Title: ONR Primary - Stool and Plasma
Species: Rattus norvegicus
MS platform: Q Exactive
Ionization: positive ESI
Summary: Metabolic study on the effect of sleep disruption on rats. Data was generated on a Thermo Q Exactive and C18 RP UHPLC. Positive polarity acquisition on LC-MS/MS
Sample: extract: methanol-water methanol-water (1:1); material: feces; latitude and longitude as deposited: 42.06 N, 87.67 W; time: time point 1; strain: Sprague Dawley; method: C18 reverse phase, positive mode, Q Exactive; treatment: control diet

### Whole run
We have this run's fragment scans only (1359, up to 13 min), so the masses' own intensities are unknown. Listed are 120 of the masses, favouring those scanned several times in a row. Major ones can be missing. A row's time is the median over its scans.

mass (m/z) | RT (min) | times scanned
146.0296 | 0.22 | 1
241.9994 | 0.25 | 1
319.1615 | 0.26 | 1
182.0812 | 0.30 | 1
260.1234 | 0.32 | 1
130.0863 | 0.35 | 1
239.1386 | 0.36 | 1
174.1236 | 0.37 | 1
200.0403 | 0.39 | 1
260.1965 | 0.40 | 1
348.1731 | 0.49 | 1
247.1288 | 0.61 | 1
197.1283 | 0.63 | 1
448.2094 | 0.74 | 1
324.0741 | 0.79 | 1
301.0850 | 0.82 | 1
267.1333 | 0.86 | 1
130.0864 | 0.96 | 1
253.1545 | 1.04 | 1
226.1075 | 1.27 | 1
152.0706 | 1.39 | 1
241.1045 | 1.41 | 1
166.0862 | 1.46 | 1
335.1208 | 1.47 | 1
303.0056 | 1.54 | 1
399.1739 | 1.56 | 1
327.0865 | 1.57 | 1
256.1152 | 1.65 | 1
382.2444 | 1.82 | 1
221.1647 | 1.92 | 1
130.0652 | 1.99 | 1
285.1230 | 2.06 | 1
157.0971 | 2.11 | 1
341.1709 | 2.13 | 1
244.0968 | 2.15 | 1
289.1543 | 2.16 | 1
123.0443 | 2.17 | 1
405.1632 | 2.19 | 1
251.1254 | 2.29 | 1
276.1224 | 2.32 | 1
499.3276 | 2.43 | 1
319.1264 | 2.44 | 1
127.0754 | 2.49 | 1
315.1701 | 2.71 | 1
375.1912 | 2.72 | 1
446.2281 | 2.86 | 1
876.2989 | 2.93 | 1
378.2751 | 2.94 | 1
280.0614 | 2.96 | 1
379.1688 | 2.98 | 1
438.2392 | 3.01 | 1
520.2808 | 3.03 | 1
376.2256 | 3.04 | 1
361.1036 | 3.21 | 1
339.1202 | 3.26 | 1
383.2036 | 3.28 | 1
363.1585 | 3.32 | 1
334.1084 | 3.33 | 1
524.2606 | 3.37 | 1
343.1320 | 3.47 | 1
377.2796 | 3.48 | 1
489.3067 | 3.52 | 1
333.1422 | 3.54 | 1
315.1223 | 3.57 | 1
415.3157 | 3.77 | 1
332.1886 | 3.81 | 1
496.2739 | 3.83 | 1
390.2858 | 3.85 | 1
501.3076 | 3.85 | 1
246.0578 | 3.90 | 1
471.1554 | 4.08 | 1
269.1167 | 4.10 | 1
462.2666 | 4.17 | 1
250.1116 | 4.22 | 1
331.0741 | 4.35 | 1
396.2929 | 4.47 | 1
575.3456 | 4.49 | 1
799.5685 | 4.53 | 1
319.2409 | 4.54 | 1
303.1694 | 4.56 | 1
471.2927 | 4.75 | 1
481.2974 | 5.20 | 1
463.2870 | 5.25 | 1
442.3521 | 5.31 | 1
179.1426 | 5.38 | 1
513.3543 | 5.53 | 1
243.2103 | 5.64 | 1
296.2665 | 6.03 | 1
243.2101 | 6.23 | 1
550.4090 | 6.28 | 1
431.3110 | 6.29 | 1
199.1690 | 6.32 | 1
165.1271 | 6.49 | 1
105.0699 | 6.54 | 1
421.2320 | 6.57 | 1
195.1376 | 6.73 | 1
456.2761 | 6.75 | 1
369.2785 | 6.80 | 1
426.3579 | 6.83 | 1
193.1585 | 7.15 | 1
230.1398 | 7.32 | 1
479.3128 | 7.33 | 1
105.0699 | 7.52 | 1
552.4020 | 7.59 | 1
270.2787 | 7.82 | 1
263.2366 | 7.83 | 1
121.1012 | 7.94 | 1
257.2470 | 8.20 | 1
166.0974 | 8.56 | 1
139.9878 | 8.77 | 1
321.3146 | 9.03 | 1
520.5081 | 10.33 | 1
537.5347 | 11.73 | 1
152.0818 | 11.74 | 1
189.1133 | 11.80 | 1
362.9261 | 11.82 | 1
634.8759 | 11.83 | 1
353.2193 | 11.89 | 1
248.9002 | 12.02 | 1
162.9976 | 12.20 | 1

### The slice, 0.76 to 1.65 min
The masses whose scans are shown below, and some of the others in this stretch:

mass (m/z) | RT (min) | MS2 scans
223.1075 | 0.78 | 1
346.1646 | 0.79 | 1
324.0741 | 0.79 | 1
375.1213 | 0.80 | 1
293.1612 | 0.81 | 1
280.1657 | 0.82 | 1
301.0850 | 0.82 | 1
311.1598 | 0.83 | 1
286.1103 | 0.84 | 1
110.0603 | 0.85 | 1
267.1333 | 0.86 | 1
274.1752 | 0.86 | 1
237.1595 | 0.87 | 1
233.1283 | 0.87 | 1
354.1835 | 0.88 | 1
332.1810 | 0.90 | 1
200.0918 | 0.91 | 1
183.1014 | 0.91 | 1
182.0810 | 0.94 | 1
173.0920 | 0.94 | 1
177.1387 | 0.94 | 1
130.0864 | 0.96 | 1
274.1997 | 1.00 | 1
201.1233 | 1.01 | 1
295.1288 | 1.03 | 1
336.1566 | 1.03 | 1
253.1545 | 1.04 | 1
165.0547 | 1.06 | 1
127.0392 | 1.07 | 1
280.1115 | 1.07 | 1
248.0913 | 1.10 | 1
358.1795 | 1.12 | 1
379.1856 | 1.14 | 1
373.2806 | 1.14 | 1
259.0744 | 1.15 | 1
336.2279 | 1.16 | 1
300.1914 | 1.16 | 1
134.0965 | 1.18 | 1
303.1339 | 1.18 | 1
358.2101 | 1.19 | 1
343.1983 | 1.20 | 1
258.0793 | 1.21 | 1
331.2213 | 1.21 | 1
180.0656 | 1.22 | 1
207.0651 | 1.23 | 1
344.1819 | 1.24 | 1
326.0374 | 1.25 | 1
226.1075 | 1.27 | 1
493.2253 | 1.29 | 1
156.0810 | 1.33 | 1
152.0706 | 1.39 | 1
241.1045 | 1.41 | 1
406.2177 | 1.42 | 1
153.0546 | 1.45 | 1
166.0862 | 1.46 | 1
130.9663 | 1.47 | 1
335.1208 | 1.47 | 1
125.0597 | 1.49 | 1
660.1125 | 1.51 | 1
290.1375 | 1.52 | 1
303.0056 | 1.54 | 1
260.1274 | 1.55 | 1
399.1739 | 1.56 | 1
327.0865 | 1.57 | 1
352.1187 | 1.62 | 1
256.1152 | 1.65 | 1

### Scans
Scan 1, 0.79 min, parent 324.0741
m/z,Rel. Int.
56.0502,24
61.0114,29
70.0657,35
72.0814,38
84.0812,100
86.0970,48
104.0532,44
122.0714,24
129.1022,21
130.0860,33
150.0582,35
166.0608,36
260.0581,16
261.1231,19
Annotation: Likely formula C11H17NO8S ([M+H]+, ion C11H18NO8S+). Confidence 0.97. Likely class: Carboxylic acids and derivatives.
Candidates for C11H17NO8S [M+H]+, with the chance of each: 0.27 CSCCC(NC(=O)CC(O)(CC(=O)O)C(=O)O)C(=O)O; 0.16 CSCCC(NC(=O)C(O)(CC(=O)O)CC(=O)O)C(=O)O; 0.03 CSCCC(N)C(=O)OC(=O)CC(O)(CC(=O)O)C(=O)O; 0.54 something else
Assigned peaks: m/z 260.0581 C10H14NO5S+ loss of CH2O2 + H2O; m/z 150.0582 C5H12NO2S+ loss of C6H6O6; m/z 130.0860 C6H12NO2+ loss of C5H6O6S; m/z 104.0532 C4H10NS+; m/z 86.0970 C5H12N+; m/z 84.0812 C5H10N+; m/z 72.0814 C4H10N+; m/z 70.0657 C4H8N+; m/z 61.0114 C2H5S+; m/z 56.0502 C3H6N+

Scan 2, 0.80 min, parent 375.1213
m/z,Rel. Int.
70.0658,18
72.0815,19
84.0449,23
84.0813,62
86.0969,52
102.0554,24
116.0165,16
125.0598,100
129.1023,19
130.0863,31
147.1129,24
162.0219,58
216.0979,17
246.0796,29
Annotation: Mass differences fit C5H7NO3 to 246.0796. By mass alone: 147.1129 C6H15N2O2+, 130.0863 C6H12NO2+, 129.1023 C6H13N2O+, 125.0598 C7H9O2+, 102.0554 C4H8NO2+, 86.0969 C5H12N+, 84.0813 C5H10N+, 84.0449 C4H6NO+, 72.0815 C4H10N+, 70.0658 C4H8N+. Commonly read as 86.0969 (leucine or isoleucine immonium), 84.0813 (lysine or pipecolate immonium), 84.0449 (glutamate or glutamine fragment), though other structures fit. Formula candidates: C15H23N2O7S+ 0.36.

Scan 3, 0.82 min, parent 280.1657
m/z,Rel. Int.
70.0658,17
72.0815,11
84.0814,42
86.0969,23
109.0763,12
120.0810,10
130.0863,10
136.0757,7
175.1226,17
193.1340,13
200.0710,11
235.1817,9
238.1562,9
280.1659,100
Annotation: The ion is C14H22N3O3+. Confidence 0.98. Likely class: Carboxylic acids and derivatives.
Assigned peaks: m/z 280.1659 precursor; m/z 238.1562 C12H20N3O2+ loss of C2H2O; m/z 193.1340 C11H17N2O+ loss of C3H5NO2; m/z 175.1226 C11H15N2+ loss of C3H7NO3; m/z 136.0757 C8H10NO+ loss of C6H12N2O2; m/z 130.0863 C6H12NO2+ loss of C8H10N2O; m/z 120.0810 C8H10N+ loss of C6H12N2O3; m/z 109.0763 C6H9N2+ loss of C8H13NO3; m/z 86.0969 C5H12N+ loss of C9H10N2O3; m/z 84.0814 C5H10N+ loss of C9H12N2O3; m/z 72.0815 C4H10N+; m/z 70.0658 C4H8N+

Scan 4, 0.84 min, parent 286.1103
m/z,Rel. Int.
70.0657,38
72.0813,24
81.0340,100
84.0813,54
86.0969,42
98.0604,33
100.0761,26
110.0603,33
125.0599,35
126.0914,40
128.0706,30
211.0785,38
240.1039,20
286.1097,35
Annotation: Level 4: C13H19NO4S | [M+H]+.
Assigned peaks: m/z 286.1097 precursor; m/z 211.0785 C11H15O2S+ loss of C2H5NO2; m/z 128.0706 C6H10NO2+ loss of C7H10O2S; m/z 126.0914 C7H12NO+ loss of C6H8O3S; m/z 125.0599 C7H9O2+ loss of C6H11NO2S; m/z 110.0603 C6H8NO+ loss of C7H12O3S; m/z 100.0761 C5H10NO+ loss of C8H10O3S; m/z 98.0604 C5H8NO+ loss of C8H12O3S; m/z 86.0969 C5H12N+; m/z 84.0813 C5H10N+; m/z 81.0340 C5H5O+; m/z 72.0813 C4H10N+; m/z 70.0657 C4H8N+

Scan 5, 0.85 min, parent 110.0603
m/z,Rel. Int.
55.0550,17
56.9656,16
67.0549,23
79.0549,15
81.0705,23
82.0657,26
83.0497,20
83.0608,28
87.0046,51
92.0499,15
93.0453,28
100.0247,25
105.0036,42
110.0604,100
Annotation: Tentative composition C6H8NO+. May be an in-source fragment.

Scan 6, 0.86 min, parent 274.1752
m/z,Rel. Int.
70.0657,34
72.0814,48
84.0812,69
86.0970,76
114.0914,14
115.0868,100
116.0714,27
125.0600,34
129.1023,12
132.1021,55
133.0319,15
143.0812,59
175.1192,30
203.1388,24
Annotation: Likely formula C12H23N3O4 ([M+H]+, ion C12H24N3O4+). Confidence 0.95.
Assigned peaks: m/z 203.1388 C9H19N2O3+ loss of C3H5NO; m/z 143.0812 C6H11N2O2+ loss of C6H13NO2; m/z 132.1021 C6H14NO2+ loss of C6H10N2O2; m/z 129.1023 C6H13N2O+ loss of C6H11NO3; m/z 125.0600 C7H9O2+ loss of C5H15N3O2; m/z 116.0714 C5H10NO2+ loss of C7H14N2O2; m/z 115.0868 C5H11N2O+ loss of C7H13NO3; m/z 114.0914 C6H12NO+ loss of C6H12N2O3; m/z 86.0970 C5H12N+ loss of C7H12N2O4; m/z 84.0812 C5H10N+ loss of C7H14N2O4; m/z 72.0814 C4H10N+; m/z 70.0657 C4H8N+

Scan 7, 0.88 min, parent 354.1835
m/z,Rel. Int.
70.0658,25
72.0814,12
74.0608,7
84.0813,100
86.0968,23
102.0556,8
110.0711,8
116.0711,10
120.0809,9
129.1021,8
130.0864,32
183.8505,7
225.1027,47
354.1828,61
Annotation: Formula candidates: C17H28N3O3S+ 0.55. The first would be C17H27N3O3S as [M+H]+. If C17H28N3O3S+: fragments: 225.1027 C14H13N2O+, 130.0864 C6H12NO2+, 129.1021 C6H13N2O+, 120.0809 C8H10N+, 116.0711 C5H10NO2+, 110.0711 C5H8N3+, 102.0556 C4H8NO2+, 86.0968 C5H12N+, 84.0813 C5H10N+, 74.0608 C3H8NO+, 72.0814 C4H10N+, 70.0658 C4H8N+.

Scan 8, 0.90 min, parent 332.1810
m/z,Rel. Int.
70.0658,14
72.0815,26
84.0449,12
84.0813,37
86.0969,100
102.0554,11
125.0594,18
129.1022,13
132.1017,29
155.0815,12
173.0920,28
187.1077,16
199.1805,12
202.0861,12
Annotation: Likely formula C14H25N3O6 ([M+H]+, ion C14H26N3O6+). Confidence 0.96.
Candidates for C14H25N3O6 [M+H]+, with the chance of each: 0.17 Glu-Ala-Leu, CC(C)CC(NC(=O)C(C)NC(=O)C(N)CCC(=O)O)C(=O)O; 0.12 Glu-Ala-Ile, CCC(C)C(NC(=O)C(C)NC(=O)C(N)CCC(=O)O)C(=O)O; 0.71 something else
Assigned peaks: m/z 202.0861 C12H12NO2+; m/z 199.1805 C11H23N2O+ loss of C3H3NO5; m/z 187.1077 C8H15N2O3+ loss of C6H11NO3; m/z 173.0920 C7H13N2O3+ loss of C7H13NO3; m/z 155.0815 C7H11N2O2+ loss of C7H15NO4; m/z 132.1017 C6H14NO2+; m/z 129.1022 C6H13N2O+; m/z 125.0594 C7H9O2+; m/z 102.0554 C4H8NO2+; m/z 86.0969 C5H12N+; m/z 84.0813 C5H10N+; m/z 84.0449 C4H6NO+; m/z 72.0815 C4H10N+; m/z 70.0658 C4H8N+

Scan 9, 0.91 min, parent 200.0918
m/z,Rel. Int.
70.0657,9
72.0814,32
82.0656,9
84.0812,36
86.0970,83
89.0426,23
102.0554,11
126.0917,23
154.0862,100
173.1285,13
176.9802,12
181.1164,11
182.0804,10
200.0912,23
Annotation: The ion is C9H14NO4+. Confidence 1.00.
Candidates for C9H13NO4 [M+H]+, with the chance of each: 0.33 1-(2-oxopropanoyl)piperidine-2-carboxylic acid, CC(=O)C(=O)N1CCCCC1C(=O)O; 0.05 1-(2-oxobutanoyl)pyrrolidine-2-carboxylic acid, CCC(=O)C(=O)N1CCCC1C(=O)O; 0.62 something else
Assigned peaks: m/z 200.0912 precursor; m/z 154.0862 C8H12NO2+ loss of CH2O2; m/z 126.0917 C7H12NO+ loss of C2H2O3; m/z 102.0554 C4H8NO2+ loss of C5H6O2; m/z 86.0970 C5H12N+ loss of C4H2O4; m/z 84.0812 C5H10N+ loss of C4H4O4; m/z 82.0656 C5H8N+ loss of C4H6O4; m/z 72.0814 C4H10N+ loss of C5H4O4; m/z 70.0657 C4H8N+ loss of C5H6O4

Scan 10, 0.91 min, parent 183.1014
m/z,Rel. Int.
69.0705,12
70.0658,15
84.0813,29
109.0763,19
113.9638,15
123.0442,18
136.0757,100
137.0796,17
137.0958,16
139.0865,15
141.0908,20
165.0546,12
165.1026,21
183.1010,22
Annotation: Mass differences fit C2H2O to 141.0908, CH2O2 to 137.0958. By mass alone: 139.0865 C7H11N2O+, 136.0757 C8H10NO+, 123.0442 C7H7O2+, 109.0763 C6H9N2+, 69.0705 C5H9+. Commonly read as 136.0757 (tyrosine immonium), though other structures fit.

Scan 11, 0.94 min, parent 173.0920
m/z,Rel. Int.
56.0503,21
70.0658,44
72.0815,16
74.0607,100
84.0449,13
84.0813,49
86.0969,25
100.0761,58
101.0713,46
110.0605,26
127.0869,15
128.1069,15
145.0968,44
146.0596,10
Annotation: The ion is C7H13N2O3+. Confidence 1.00.
Assigned peaks: m/z 145.0968 C6H13N2O2+ loss of CO; m/z 127.0869 C6H11N2O+ loss of CH2O2; m/z 110.0605 C6H8NO+ loss of CH5NO2; m/z 101.0713 C4H9N2O+ loss of C3H4O2; m/z 100.0761 C5H10NO+ loss of C2H3NO2; m/z 86.0969 C5H12N+ loss of C2HNO3; m/z 84.0813 C5H10N+ loss of C2H3NO3; m/z 84.0449 C4H6NO+ loss of C3H7NO2; m/z 74.0607 C3H8NO+ loss of C4H5NO2; m/z 72.0815 C4H10N+ loss of C3H3NO3; m/z 70.0658 C4H8N+ loss of C3H5NO3; m/z 56.0503 C3H6N+ loss of C4H7NO3

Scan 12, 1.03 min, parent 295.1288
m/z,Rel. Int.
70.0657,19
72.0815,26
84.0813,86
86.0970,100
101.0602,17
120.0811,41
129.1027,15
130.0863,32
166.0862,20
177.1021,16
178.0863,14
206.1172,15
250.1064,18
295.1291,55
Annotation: Likely formula C14H18N2O5 ([M+H]+, ion C14H19N2O5+). Confidence 0.89. Likely class: Carboxylic acids and derivatives.
Assigned peaks: m/z 295.1291 precursor; m/z 206.1172 C12H16NO2+ loss of C2H3NO3; m/z 178.0863 C10H12NO2+ loss of C4H7NO3; m/z 177.1021 C10H13N2O+ loss of C4H6O4; m/z 166.0862 C9H12NO2+ loss of C5H7NO3; m/z 130.0863 C6H12NO2+ loss of C8H7NO3; m/z 129.1027 C6H13N2O+ loss of C8H6O4; m/z 120.0811 C8H10N+ loss of C6H9NO5; m/z 101.0602 C5H9O2+ loss of C9H10N2O3; m/z 86.0970 C5H12N+; m/z 84.0813 C5H10N+; m/z 72.0815 C4H10N+; m/z 70.0657 C4H8N+

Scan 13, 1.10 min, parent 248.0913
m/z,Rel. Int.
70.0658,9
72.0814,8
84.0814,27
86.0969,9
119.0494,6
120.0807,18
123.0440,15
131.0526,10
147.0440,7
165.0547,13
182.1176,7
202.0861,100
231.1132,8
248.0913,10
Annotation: Likely formula C13H13NO4 ([M+H]+, ion C13H14NO4+). Confidence 0.85. Likely class: Carboxylic acids and derivatives.
Candidates for C13H13NO4 [M+H]+, with the chance of each: 0.45 2-(but-2-ynoylamino)-3-(4-hydroxyphenyl)propanoic acid, CC#CC(=O)NC(Cc1ccc(O)cc1)C(=O)O; 0.55 something else
Assigned peaks: m/z 248.0913 precursor; m/z 202.0861 C12H12NO2+ loss of CH2O2; m/z 165.0547 C9H9O3+ loss of C4H5NO; m/z 147.0440 C9H7O2+ loss of C4H7NO2; m/z 123.0440 C7H7O2+ loss of C6H7NO2; m/z 120.0807 C8H10N+ loss of C5H4O4; m/z 119.0494 C8H7O+ loss of C5H7NO3; m/z 84.0814 C5H10N+ loss of C8H4O4; m/z 70.0658 C4H8N+ loss of C9H6O4

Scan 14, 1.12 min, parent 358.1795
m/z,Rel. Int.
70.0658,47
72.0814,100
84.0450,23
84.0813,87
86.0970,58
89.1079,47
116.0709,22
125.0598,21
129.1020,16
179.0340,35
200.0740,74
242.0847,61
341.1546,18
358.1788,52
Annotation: Tentative composition C16H28N3O4S+. Confidence 0.52.
Assigned peaks: m/z 358.1788 precursor; m/z 341.1546 C16H25N2O4S+ loss of NH3; m/z 242.0847 C11H16NO3S+ loss of C5H12N2O; m/z 200.0740 C9H14NO2S+ loss of C7H14N2O2; m/z 179.0340 C9H7O4+; m/z 129.1020 C6H13N2O+; m/z 125.0598 C7H9O2+; m/z 116.0709 C5H10NO2+; m/z 89.1079 C4H13N2+; m/z 86.0970 C5H12N+; m/z 84.0813 C5H10N+; m/z 84.0450 C4H6NO+; m/z 72.0814 C4H10N+; m/z 70.0658 C4H8N+

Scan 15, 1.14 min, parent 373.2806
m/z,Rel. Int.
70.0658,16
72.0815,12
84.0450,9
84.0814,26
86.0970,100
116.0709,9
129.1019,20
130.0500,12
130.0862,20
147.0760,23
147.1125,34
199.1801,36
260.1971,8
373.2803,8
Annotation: Level 2: isoleucylisoleucyllysine | C18H36N4O4 | [M+H]+ | CCC(C)C(N)C(=O)NC(C(=O)NC(CCCCN)C(=O)O)C(C)CC A positional isomer or stereoisomer could give the same spectrum. (Organic Polymers > Polypeptides).
Assigned peaks: m/z 373.2803 precursor; m/z 260.1971 C12H26N3O3+ loss of C6H11NO; m/z 199.1801 C11H23N2O+ loss of C7H14N2O3; m/z 147.1125 C6H15N2O2+; m/z 130.0862 C6H12NO2+; m/z 130.0500 C5H8NO3+; m/z 129.1019 C6H13N2O+; m/z 116.0709 C5H10NO2+; m/z 86.0970 C5H12N+; m/z 84.0814 C5H10N+; m/z 84.0450 C4H6NO+; m/z 72.0815 C4H10N+; m/z 70.0658 C4H8N+

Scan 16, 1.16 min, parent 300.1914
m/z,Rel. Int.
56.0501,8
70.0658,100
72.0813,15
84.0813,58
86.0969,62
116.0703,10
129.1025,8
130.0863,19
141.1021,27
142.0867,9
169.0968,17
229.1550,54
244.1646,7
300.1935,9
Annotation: Likely formula C14H25N3O4 ([M+H]+, ion C14H26N3O4+). Confidence 0.94. Likely class: Carboxylic acids and derivatives.
Candidates for C14H25N3O4 [M+H]+, with the chance of each: 0.17 Ala-Ile-Pro, CCC(C)C(NC(=O)C(C)N)C(=O)N1CCCC1C(=O)O; 0.07 Ile-Ala-Pro, CCC(C)C(N)C(=O)NC(C)C(=O)N1CCCC1C(=O)O; 0.06 Leu-Ala-Pro, CC(C)CC(N)C(=O)NC(C)C(=O)N1CCCC1C(=O)O; 0.70 something else
Assigned peaks: m/z 300.1935 precursor; m/z 229.1550 C11H21N2O3+ loss of C3H5NO; m/z 169.0968 C8H13N2O2+ loss of C6H13NO2; m/z 142.0867 C7H12NO2+ loss of C7H14N2O2; m/z 141.1021 C7H13N2O+ loss of C7H13NO3; m/z 130.0863 C6H12NO2+ loss of C8H14N2O2; m/z 129.1025 C6H13N2O+ loss of C8H13NO3; m/z 116.0703 C5H10NO2+ loss of C9H16N2O2; m/z 86.0969 C5H12N+; m/z 84.0813 C5H10N+; m/z 72.0813 C4H10N+; m/z 70.0658 C4H8N+; m/z 56.0501 C3H6N+

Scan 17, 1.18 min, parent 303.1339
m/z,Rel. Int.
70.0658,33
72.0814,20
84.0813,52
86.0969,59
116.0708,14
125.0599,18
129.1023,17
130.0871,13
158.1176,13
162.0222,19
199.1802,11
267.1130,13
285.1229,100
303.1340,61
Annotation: Mass differences fit 2 H2O to 267.1130. Formula candidates: C16H19N2O4+ 0.77. The first would be C16H18N2O4 as [M+H]+. If C16H19N2O4+: peaks explained: 285.1229 C16H17N2O3+, 267.1130 C16H15N2O2+, 130.0871 C6H12NO2+, 129.1023 C6H13N2O+, 125.0599 C7H9O2+, 116.0708 C5H10NO2+, 86.0969 C5H12N+, 84.0813 C5H10N+, 72.0814 C4H10N+, 70.0658 C4H8N+.

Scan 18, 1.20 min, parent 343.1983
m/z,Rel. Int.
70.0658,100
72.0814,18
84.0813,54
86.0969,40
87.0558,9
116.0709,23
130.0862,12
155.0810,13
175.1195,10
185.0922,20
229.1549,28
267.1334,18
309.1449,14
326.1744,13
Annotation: Likely formula C15H26N4O5 ([M+H]+, ion C15H27N4O5+). Confidence 0.91.
Assigned peaks: m/z 267.1334 C13H19N2O4+ loss of C2H8N2O; m/z 229.1549 C11H21N2O3+ loss of C4H6N2O2; m/z 185.0922 C8H13N2O3+ loss of C7H14N2O2; m/z 175.1195 C6H15N4O2+ loss of C9H12O3; m/z 155.0810 C7H11N2O2+ loss of C8H16N2O3; m/z 130.0862 C6H12NO2+; m/z 116.0709 C5H10NO2+; m/z 87.0558 C3H7N2O+; m/z 86.0969 C5H12N+; m/z 84.0813 C5H10N+; m/z 72.0814 C4H10N+; m/z 70.0658 C4H8N+

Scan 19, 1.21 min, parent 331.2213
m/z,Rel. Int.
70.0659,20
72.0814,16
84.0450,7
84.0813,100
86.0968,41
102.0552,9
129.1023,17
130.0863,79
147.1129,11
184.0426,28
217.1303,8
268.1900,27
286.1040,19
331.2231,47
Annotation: Likely formula C16H30N2O5 ([M+H]+, ion C16H31N2O5+). This scan alone may not settle the call. Confidence 0.82.
Candidates for C16H30N2O5 [M+H]+, with the chance of each: 0.10 NC(CCCCNC(=O)CCCCCCCCC(=O)O)C(=O)O (in silico); 0.06 NCCCCC(NC(=O)CCCCCCCCC(=O)O)C(=O)O (in silico); 0.84 something else
Assigned peaks: m/z 331.2231 precursor; m/z 147.1129 C6H15N2O2+ loss of C10H16O3; m/z 130.0863 C6H12NO2+; m/z 129.1023 C6H13N2O+; m/z 102.0552 C4H8NO2+; m/z 86.0968 C5H12N+; m/z 84.0813 C5H10N+; m/z 84.0450 C4H6NO+; m/z 72.0814 C4H10N+; m/z 70.0659 C4H8N+

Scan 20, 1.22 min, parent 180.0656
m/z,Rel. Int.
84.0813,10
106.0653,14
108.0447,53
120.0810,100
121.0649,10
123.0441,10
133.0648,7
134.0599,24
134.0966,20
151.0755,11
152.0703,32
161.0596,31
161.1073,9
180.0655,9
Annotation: The ion is C9H10NO3+. Confidence 0.99.
Assigned peaks: m/z 180.0655 precursor; m/z 152.0703 C8H10NO2+ loss of CO; m/z 134.0599 C8H8NO+ loss of CH2O2; m/z 123.0441 C7H7O2+ loss of C2H3NO; m/z 121.0649 C8H9O+ loss of CHNO2; m/z 108.0447 C6H6NO+ loss of C3H4O2; m/z 106.0653 C7H8N+ loss of C2H2O3

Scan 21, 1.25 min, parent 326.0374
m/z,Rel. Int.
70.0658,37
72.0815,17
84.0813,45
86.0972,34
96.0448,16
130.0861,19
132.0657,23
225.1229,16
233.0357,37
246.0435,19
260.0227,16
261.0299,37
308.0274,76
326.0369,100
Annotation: Tentative composition C11H12N5O3S2+.

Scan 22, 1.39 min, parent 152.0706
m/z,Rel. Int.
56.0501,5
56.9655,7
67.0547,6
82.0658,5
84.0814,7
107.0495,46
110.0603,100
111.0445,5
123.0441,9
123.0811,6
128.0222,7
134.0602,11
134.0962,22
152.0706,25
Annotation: The ion is C8H10NO2+. Confidence 1.00.
Assigned peaks: m/z 152.0706 precursor; m/z 134.0602 C8H8NO+ loss of H2O; m/z 123.0441 C7H7O2+ loss of CH3N; m/z 111.0445 C6H7O2+ loss of C2H3N; m/z 110.0603 C6H8NO+ loss of C2H2O; m/z 107.0495 C7H7O+ loss of CH3NO; m/z 82.0658 C5H8N+ loss of C3H2O2; m/z 67.0547 C5H7+ loss of C3H3NO2; m/z 56.0501 C3H6N+ loss of C5H4O2

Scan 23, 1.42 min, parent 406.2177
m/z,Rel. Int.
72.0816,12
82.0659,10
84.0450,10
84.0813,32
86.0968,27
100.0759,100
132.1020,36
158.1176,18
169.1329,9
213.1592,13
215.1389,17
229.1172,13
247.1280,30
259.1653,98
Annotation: Likely formula C17H31N3O8 ([M+H]+, ion C17H32N3O8+). Confidence 0.89.
Assigned peaks: m/z 259.1653 C12H23N2O4+ loss of C5H9NO4; m/z 215.1389 C10H19N2O3+ loss of C7H13NO5; m/z 213.1592 C11H21N2O2+ loss of C6H11NO6; m/z 169.1329 C9H17N2O+; m/z 158.1176 C8H16NO2+; m/z 132.1020 C6H14NO2+; m/z 100.0759 C5H10NO+; m/z 86.0968 C5H12N+; m/z 84.0813 C5H10N+; m/z 84.0450 C4H6NO+; m/z 82.0659 C5H8N+; m/z 72.0816 C4H10N+

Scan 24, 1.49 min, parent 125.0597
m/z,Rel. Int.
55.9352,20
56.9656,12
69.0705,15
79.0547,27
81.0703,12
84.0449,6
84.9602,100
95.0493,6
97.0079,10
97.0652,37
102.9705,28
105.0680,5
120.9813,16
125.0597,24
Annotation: The ion is C7H9O2+. This scan alone may not settle the call. Much of the strong signal is not assigned to this ion.

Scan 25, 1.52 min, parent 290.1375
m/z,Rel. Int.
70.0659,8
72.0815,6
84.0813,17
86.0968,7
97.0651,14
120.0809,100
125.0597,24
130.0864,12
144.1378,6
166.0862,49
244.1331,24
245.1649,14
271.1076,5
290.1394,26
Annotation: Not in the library, but it fragments like a known compound (CCCC=CC(=O)NC(Cc1ccccc1)C(=O)O) offset by +27.9949 = +CO. That gives C16H19NO4 ([M+H]+). The formula is firmer than the structure.
Assigned peaks: m/z 290.1394 precursor; m/z 244.1331 C15H18NO2+ loss of CH2O2; m/z 166.0862 C9H12NO2+ loss of C7H8O2; m/z 125.0597 C7H9O2+ loss of C9H11NO2; m/z 120.0809 C8H10N+ loss of C8H10O4; m/z 97.0651 C6H9O+ loss of C10H11NO3; m/z 86.0968 C5H12N+

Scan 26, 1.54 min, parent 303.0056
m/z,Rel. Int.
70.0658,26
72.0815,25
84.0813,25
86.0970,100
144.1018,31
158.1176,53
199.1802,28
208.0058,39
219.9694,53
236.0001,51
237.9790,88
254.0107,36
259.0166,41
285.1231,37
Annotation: Mass differences fit CO2 to 259.0166. By mass alone: 86.0970 C5H12N+, 84.0813 C5H10N+, 72.0815 C4H10N+, 70.0658 C4H8N+. Commonly read as 86.0970 (leucine or isoleucine immonium), 84.0813 (lysine or pipecolate immonium), 70.0658 (proline immonium), though other structures fit.

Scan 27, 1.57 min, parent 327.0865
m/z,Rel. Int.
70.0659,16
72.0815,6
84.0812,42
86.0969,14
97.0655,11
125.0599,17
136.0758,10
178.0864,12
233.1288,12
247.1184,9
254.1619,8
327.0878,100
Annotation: By mass alone: 136.0758 C8H10NO+, 125.0599 C7H9O2+, 97.0655 C6H9O+, 86.0969 C5H12N+, 84.0812 C5H10N+, 72.0815 C4H10N+, 70.0659 C4H8N+. Commonly read as 136.0758 (tyrosine immonium), 86.0969 (leucine or isoleucine immonium), 84.0812 (lysine or pipecolate immonium), though other structures fit.

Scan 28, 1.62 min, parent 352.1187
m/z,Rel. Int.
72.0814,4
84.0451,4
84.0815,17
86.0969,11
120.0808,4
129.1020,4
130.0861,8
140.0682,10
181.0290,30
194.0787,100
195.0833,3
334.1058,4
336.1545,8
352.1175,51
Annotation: Tentative composition C15H23NNaO5S+. Another ion of the same compound would help confirm this. Confidence 0.70.
Assigned peaks: m/z 352.1175 precursor; m/z 194.0787 C8H13NNaO3+ loss of C7H10O2S; m/z 140.0682 C5H11NNaO2+; m/z 130.0861 C6H12NO2+; m/z 86.0969 C5H12N+; m/z 84.0815 C5H10N+

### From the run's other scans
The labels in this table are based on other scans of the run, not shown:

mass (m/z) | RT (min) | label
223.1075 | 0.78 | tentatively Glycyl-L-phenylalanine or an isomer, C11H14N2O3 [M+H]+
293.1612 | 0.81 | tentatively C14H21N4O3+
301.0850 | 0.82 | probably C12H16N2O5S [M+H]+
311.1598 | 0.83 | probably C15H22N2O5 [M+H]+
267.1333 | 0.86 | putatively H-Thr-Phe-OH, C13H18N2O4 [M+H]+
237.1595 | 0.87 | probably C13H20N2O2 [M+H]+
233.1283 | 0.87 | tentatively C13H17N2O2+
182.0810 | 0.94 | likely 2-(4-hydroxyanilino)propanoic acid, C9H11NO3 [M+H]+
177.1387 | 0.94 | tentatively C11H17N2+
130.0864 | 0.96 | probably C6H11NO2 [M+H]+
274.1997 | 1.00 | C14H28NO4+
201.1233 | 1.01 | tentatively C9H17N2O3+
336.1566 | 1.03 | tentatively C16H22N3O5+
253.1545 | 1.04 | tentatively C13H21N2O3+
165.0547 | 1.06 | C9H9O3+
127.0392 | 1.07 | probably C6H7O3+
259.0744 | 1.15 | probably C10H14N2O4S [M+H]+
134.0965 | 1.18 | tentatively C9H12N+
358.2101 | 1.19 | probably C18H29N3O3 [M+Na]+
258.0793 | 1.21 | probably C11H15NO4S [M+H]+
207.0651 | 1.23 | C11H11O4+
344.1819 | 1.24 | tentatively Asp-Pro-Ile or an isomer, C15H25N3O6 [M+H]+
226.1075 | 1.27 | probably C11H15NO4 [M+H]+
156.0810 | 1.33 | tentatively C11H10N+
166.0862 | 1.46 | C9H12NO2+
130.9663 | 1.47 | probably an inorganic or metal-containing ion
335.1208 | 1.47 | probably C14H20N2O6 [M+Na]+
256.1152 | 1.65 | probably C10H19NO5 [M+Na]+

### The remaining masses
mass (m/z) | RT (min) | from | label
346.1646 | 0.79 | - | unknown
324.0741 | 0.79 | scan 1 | probably C11H17NO8S [M+H]+
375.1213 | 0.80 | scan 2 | unknown
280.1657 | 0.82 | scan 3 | C14H22N3O3+
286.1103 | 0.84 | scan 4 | probably C13H19NO4S [M+H]+
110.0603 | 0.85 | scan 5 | tentatively C6H8NO+
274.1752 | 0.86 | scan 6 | probably C12H23N3O4 [M+H]+
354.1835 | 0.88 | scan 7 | unknown
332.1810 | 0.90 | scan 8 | probably C14H25N3O6 [M+H]+
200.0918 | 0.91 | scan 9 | C9H14NO4+
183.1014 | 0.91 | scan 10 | unknown
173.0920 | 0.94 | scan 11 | C7H13N2O3+
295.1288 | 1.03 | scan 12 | probably C14H18N2O5 [M+H]+
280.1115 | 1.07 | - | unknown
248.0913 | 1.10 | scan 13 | probably C13H13NO4 [M+H]+
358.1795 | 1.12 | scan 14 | tentatively C16H28N3O4S+
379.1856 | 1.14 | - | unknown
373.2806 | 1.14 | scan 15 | putatively isoleucylisoleucyllysine or an isomer, C18H36N4O4 [M+H]+
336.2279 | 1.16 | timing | probably [M+H]+ of the molecule that gives 358.2101 (C18H29N3O3)
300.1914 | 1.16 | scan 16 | probably C14H25N3O4 [M+H]+
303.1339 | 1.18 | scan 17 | unknown
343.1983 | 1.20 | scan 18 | probably C15H26N4O5 [M+H]+
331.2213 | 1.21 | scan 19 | probably C16H30N2O5 [M+H]+
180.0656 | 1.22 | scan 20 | C9H10NO3+
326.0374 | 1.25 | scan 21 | tentatively C11H12N5O3S2+
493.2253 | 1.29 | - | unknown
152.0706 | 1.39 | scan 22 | C8H10NO2+
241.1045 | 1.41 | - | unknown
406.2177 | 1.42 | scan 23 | probably C17H31N3O8 [M+H]+
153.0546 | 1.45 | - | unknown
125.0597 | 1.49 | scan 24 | probably C7H9O2+ (the spectrum may be mixed)
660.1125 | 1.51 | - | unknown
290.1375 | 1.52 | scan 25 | probably C16H19NO4 [M+H]+
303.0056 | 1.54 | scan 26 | unknown
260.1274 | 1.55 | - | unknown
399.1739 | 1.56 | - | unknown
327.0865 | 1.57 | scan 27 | unknown
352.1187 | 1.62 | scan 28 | tentatively C15H23NNaO5S+

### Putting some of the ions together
- At 1.19 min, 2 masses probably come from one molecule, C18H29N3O3: 358.2101 [M+Na]+ and 336.2279 [M+H]+.